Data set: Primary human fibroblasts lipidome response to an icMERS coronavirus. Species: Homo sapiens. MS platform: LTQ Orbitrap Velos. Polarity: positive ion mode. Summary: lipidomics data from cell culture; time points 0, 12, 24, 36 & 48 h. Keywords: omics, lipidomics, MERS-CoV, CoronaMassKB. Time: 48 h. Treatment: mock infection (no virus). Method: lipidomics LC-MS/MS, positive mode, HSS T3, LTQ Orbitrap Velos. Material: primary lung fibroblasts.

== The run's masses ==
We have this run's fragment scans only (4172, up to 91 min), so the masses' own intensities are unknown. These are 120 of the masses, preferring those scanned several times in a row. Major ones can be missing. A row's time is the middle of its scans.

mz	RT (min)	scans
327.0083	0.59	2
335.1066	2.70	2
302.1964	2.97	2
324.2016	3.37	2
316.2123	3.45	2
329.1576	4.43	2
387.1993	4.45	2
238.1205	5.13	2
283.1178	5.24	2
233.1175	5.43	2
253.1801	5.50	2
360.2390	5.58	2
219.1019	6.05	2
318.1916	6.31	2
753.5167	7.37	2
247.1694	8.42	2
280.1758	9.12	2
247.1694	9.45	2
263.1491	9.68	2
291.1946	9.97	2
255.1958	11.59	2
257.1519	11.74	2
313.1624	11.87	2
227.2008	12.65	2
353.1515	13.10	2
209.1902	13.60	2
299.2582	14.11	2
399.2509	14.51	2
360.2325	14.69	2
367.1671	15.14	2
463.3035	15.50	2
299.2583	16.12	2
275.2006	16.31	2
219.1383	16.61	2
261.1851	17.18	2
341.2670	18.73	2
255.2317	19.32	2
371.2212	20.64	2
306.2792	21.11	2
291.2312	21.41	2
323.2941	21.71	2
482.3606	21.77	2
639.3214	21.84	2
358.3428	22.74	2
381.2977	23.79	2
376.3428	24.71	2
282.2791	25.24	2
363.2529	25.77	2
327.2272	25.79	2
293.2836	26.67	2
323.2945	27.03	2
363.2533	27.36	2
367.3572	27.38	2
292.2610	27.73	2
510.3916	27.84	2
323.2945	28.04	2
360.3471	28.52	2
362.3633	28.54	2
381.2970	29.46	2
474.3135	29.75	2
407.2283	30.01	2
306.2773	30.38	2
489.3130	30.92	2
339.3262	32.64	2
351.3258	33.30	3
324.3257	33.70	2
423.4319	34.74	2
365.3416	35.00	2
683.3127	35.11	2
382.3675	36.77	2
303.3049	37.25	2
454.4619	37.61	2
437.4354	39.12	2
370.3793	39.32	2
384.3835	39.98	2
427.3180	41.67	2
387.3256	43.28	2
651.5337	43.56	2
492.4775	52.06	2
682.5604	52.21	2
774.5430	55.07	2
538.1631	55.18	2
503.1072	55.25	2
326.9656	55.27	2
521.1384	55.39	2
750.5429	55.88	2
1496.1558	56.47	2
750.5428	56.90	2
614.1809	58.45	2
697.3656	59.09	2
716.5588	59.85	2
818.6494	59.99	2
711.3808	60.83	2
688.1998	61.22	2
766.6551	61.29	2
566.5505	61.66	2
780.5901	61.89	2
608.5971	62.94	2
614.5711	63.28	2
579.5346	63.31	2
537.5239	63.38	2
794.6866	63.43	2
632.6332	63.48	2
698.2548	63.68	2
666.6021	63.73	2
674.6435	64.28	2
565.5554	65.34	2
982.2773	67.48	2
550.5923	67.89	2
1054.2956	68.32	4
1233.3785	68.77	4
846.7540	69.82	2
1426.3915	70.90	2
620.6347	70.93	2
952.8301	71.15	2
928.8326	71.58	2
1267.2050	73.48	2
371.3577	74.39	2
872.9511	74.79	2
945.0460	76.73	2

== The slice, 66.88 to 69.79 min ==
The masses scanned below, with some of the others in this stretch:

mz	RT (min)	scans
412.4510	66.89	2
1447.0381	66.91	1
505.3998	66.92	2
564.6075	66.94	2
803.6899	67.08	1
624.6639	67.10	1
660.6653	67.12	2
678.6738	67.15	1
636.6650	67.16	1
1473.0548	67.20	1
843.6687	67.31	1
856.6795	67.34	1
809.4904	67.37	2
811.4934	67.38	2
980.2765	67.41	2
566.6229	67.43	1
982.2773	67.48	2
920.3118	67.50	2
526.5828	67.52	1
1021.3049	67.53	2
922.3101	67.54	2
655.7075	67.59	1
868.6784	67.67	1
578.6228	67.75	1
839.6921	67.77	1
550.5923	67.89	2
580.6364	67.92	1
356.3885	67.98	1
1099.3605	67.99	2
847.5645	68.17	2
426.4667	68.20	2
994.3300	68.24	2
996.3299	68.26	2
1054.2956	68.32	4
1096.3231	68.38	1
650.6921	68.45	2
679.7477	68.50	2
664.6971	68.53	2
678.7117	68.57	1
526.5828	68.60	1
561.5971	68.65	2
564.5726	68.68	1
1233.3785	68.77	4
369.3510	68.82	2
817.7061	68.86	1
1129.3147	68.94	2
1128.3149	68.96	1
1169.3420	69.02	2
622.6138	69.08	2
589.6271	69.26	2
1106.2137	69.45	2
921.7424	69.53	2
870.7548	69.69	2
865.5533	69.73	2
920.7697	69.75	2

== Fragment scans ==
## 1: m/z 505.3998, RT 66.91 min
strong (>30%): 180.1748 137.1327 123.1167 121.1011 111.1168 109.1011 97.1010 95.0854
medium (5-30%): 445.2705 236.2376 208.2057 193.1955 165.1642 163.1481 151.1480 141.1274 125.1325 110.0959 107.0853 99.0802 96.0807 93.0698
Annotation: Best ion formula, uncertain: C30H53N2O4+. A better scan would help confirm this.
Peaks:
- 93.0698 C7H9+
- 95.0854 C7H11+
- 96.0807 C6H10N+
- 97.1010 C7H13+
- 99.0802 C6H11O+
- 107.0853 C8H11+
- 109.1011 C8H13+
- 110.0959 C7H12N+
- 111.1168 C8H15+
- 121.1011 C9H13+
- 123.1167 C9H15+
- 125.1325 C9H17+
- 137.1327 C10H17+
- 141.1274 C9H17O+
- 151.1480 C11H19+
- 163.1481 C12H19+
- 165.1642 C12H21+
- 180.1748 C12H22N+
- 193.1955 C14H25+
- 208.2057 C14H26N+
- 236.2376 C16H30N+

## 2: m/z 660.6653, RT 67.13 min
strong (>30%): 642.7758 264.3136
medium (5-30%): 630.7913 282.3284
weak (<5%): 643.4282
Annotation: Ion formula C44H86NO2+; adduct and structure open. A better scan would help confirm this. Some main peaks are unassigned, so the spectrum may be mixed.

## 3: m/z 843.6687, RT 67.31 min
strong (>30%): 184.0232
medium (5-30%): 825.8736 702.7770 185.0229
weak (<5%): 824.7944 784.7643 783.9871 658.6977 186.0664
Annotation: A weak lead: PC 40:2, C48H92NO8P, [M+H]+. What was isolated is the M+1 isotope of that ion.

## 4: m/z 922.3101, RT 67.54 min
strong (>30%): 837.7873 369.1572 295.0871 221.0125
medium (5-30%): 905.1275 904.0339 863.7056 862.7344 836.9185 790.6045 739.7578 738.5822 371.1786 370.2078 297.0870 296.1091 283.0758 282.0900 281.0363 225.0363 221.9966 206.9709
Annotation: Reads as siloxane background ion. A better scan would help confirm this.

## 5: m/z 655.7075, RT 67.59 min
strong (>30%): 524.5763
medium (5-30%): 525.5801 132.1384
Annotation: Reads as inorganic or metal-containing ion.

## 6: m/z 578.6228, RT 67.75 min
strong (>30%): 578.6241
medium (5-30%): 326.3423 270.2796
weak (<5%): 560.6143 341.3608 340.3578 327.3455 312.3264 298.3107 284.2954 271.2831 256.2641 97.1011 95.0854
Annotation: Tentatively N-octadecylhenicosanamide, CCCCCCCCCCCCCCCCCCCCC(=O)NCCCCCCCCCCCCCCCCCC or a related isomer (C39H79NO, [M+H]+). Class: Fatty Acyls.
Structure candidates for C39H79NO [M+H]+, most likely first:
- N-octadecylhenicosanamide, CCCCCCCCCCCCCCCCCCCCC(=O)NCCCCCCCCCCCCCCCCCC 24%
- CCCCCCCCCCCCCCCCCCCCCC(=O)NCCCCCCCCCCCCCCCCC (in silico) 3%
- CCCCCCCCCCCCCCCCCCCCCCNC(=O)CCCCCCCCCCCCCCCC (in silico) 3%
- something else 70%
Peaks:
- 256.2641 C16H34NO+
- 270.2796 C17H36NO+
- 284.2954 C18H38NO+
- 298.3107 C19H40NO+
- 312.3264 C20H42NO+
- 326.3423 C21H44NO+
- 340.3578 C22H46NO+
- 578.6241 C39H80NO+ (precursor)

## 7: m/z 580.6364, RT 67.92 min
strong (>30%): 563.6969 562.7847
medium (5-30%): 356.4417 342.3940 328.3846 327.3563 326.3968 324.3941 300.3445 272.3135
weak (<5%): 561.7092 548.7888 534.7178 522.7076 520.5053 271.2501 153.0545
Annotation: Best ion formula, uncertain: C39H82NO+. A better scan would help confirm this.

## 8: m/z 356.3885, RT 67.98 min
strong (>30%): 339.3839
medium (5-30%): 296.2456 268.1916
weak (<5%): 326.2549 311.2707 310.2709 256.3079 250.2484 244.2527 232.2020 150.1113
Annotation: Best ion formula, uncertain: C23H50NO+. A better scan would help confirm this.

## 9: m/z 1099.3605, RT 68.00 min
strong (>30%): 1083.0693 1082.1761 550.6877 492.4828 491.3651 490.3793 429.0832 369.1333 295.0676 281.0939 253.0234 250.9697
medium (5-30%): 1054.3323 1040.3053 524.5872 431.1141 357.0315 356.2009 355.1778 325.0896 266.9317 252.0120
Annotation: Reads as siloxane background ion. A better scan would help confirm this.

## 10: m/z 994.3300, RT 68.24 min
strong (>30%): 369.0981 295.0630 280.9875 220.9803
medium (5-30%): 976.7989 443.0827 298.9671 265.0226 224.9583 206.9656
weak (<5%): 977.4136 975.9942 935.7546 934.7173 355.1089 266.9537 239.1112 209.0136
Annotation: Reads as siloxane background ion. A better scan would help confirm this.

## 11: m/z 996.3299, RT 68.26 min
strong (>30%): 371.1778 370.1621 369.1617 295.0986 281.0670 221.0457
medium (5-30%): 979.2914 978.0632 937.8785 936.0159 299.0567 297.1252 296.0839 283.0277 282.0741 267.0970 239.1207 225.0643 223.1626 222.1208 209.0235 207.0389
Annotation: Reads as siloxane background ion. A better scan would help confirm this.

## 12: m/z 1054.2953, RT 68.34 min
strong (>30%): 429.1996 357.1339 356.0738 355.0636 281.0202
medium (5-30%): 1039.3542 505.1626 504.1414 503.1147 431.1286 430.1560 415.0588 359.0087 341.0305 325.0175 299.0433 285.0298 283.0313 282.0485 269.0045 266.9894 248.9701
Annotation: Reads as siloxane background ion. A better scan would help confirm this.

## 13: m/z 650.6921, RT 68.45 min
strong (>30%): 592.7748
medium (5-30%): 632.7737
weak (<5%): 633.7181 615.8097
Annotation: Reads as inorganic or metal-containing ion.

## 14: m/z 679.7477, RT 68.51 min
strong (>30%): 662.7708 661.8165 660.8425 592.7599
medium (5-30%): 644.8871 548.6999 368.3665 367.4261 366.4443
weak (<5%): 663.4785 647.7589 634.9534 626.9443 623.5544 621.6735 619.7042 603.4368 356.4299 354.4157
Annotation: Reads as inorganic or metal-containing ion.

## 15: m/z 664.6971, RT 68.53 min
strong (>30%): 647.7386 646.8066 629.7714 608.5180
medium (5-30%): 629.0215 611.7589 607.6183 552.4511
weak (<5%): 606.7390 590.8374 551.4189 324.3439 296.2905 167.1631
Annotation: Best ion formula, uncertain: C44H90NO2+. A better scan would help confirm this. Some main peaks are unassigned, so the spectrum may be mixed.

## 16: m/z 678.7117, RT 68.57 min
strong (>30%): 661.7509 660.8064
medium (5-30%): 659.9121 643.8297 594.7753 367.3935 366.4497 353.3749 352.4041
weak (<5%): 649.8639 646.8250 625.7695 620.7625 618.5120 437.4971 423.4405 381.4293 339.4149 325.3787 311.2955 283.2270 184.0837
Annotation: Reads as inorganic or metal-containing ion. A better scan would help confirm this.

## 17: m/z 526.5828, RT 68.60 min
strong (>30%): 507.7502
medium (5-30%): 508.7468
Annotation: Reads as inorganic or metal-containing ion. A better scan would help confirm this.

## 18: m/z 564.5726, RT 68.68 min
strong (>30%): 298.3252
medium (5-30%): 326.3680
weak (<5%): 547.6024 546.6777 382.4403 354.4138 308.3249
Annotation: Ion formula C37H74NO2+; adduct and structure open. A better scan would help confirm this.

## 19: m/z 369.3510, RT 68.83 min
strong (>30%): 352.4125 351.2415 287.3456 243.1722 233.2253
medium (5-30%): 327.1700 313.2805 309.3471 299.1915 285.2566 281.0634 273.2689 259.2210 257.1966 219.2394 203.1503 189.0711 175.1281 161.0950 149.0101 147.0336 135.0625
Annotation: Ion formula C27H45+; adduct and structure open. A better scan would help confirm this. Some main peaks are unassigned, so the spectrum may be mixed.

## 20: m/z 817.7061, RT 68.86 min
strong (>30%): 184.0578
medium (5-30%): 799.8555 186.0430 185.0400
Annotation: Best ion formula, uncertain: C47H96N2O6P+. What was isolated is the M+2 isotope of that ion.

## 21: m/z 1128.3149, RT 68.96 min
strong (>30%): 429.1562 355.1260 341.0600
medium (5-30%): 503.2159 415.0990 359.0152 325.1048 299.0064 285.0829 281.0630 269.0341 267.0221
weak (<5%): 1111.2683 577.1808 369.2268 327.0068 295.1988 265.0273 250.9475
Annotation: Reads as siloxane background ion. A better scan would help confirm this.

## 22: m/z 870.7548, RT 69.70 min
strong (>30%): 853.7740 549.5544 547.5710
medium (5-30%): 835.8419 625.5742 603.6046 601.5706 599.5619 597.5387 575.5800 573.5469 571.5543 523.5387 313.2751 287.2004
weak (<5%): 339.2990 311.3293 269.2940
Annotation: Best ion formula, uncertain: C55H100NO6+. Some main peaks are unassigned, so the spectrum may be mixed.

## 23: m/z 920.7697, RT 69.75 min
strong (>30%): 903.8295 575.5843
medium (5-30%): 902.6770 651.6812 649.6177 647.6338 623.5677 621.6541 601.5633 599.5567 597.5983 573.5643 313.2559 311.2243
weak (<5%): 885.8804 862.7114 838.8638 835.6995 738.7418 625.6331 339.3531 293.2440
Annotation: Best ion formula, uncertain: C59H102NO6+.

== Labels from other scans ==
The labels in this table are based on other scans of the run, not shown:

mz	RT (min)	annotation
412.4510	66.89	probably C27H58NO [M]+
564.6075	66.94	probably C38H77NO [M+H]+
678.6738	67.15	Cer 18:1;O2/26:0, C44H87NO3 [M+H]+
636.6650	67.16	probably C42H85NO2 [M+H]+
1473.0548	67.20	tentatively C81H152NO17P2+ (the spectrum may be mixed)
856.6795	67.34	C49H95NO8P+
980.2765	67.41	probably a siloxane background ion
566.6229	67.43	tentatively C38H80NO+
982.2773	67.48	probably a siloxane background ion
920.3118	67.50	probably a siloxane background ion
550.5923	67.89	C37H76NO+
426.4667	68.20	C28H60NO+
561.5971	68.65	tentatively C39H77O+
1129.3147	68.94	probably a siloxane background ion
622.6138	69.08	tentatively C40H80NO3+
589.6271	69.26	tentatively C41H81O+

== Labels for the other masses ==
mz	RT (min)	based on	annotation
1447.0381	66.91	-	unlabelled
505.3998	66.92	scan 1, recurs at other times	tentatively C30H53N2O4+ (perhaps background, or a peak's tail)
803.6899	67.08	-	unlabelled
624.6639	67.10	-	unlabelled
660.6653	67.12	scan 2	probably C44H86NO2+ (the spectrum may be mixed)
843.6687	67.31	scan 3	perhaps an isotope peak of C48H93NO8P+
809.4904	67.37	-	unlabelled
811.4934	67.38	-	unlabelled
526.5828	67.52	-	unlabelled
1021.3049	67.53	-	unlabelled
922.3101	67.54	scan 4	probably a siloxane background ion
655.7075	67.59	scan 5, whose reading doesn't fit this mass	unlabelled
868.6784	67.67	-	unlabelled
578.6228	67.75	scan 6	tentatively N-octadecylhenicosanamide or an isomer, C39H79NO [M+H]+
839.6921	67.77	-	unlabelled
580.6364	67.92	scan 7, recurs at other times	tentatively C39H82NO+ (perhaps background, or a peak's tail)
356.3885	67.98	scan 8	tentatively C23H50NO+
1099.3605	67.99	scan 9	probably a siloxane background ion
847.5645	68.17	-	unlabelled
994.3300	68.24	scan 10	probably a siloxane background ion
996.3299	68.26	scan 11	probably a siloxane background ion
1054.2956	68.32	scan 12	probably a siloxane background ion
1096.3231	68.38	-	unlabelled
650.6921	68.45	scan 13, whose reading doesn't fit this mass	unlabelled
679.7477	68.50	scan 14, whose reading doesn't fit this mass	unlabelled
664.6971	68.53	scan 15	tentatively C44H90NO2+ (the spectrum may be mixed)
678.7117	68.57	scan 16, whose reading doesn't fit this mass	unlabelled
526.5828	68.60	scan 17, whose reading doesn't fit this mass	unlabelled
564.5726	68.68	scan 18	probably C37H74NO2+
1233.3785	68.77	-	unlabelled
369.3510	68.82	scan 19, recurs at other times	probably C27H45+ (the spectrum may be mixed) (perhaps background, or a peak's tail)
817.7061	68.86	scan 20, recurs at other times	perhaps an isotope peak of C47H96N2O6P+ (perhaps background, or a peak's tail)
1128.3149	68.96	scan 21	probably a siloxane background ion
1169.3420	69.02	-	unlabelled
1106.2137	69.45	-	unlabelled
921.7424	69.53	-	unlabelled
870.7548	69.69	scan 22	tentatively C55H100NO6+ (the spectrum may be mixed)
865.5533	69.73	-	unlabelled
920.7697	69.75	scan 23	tentatively C59H102NO6+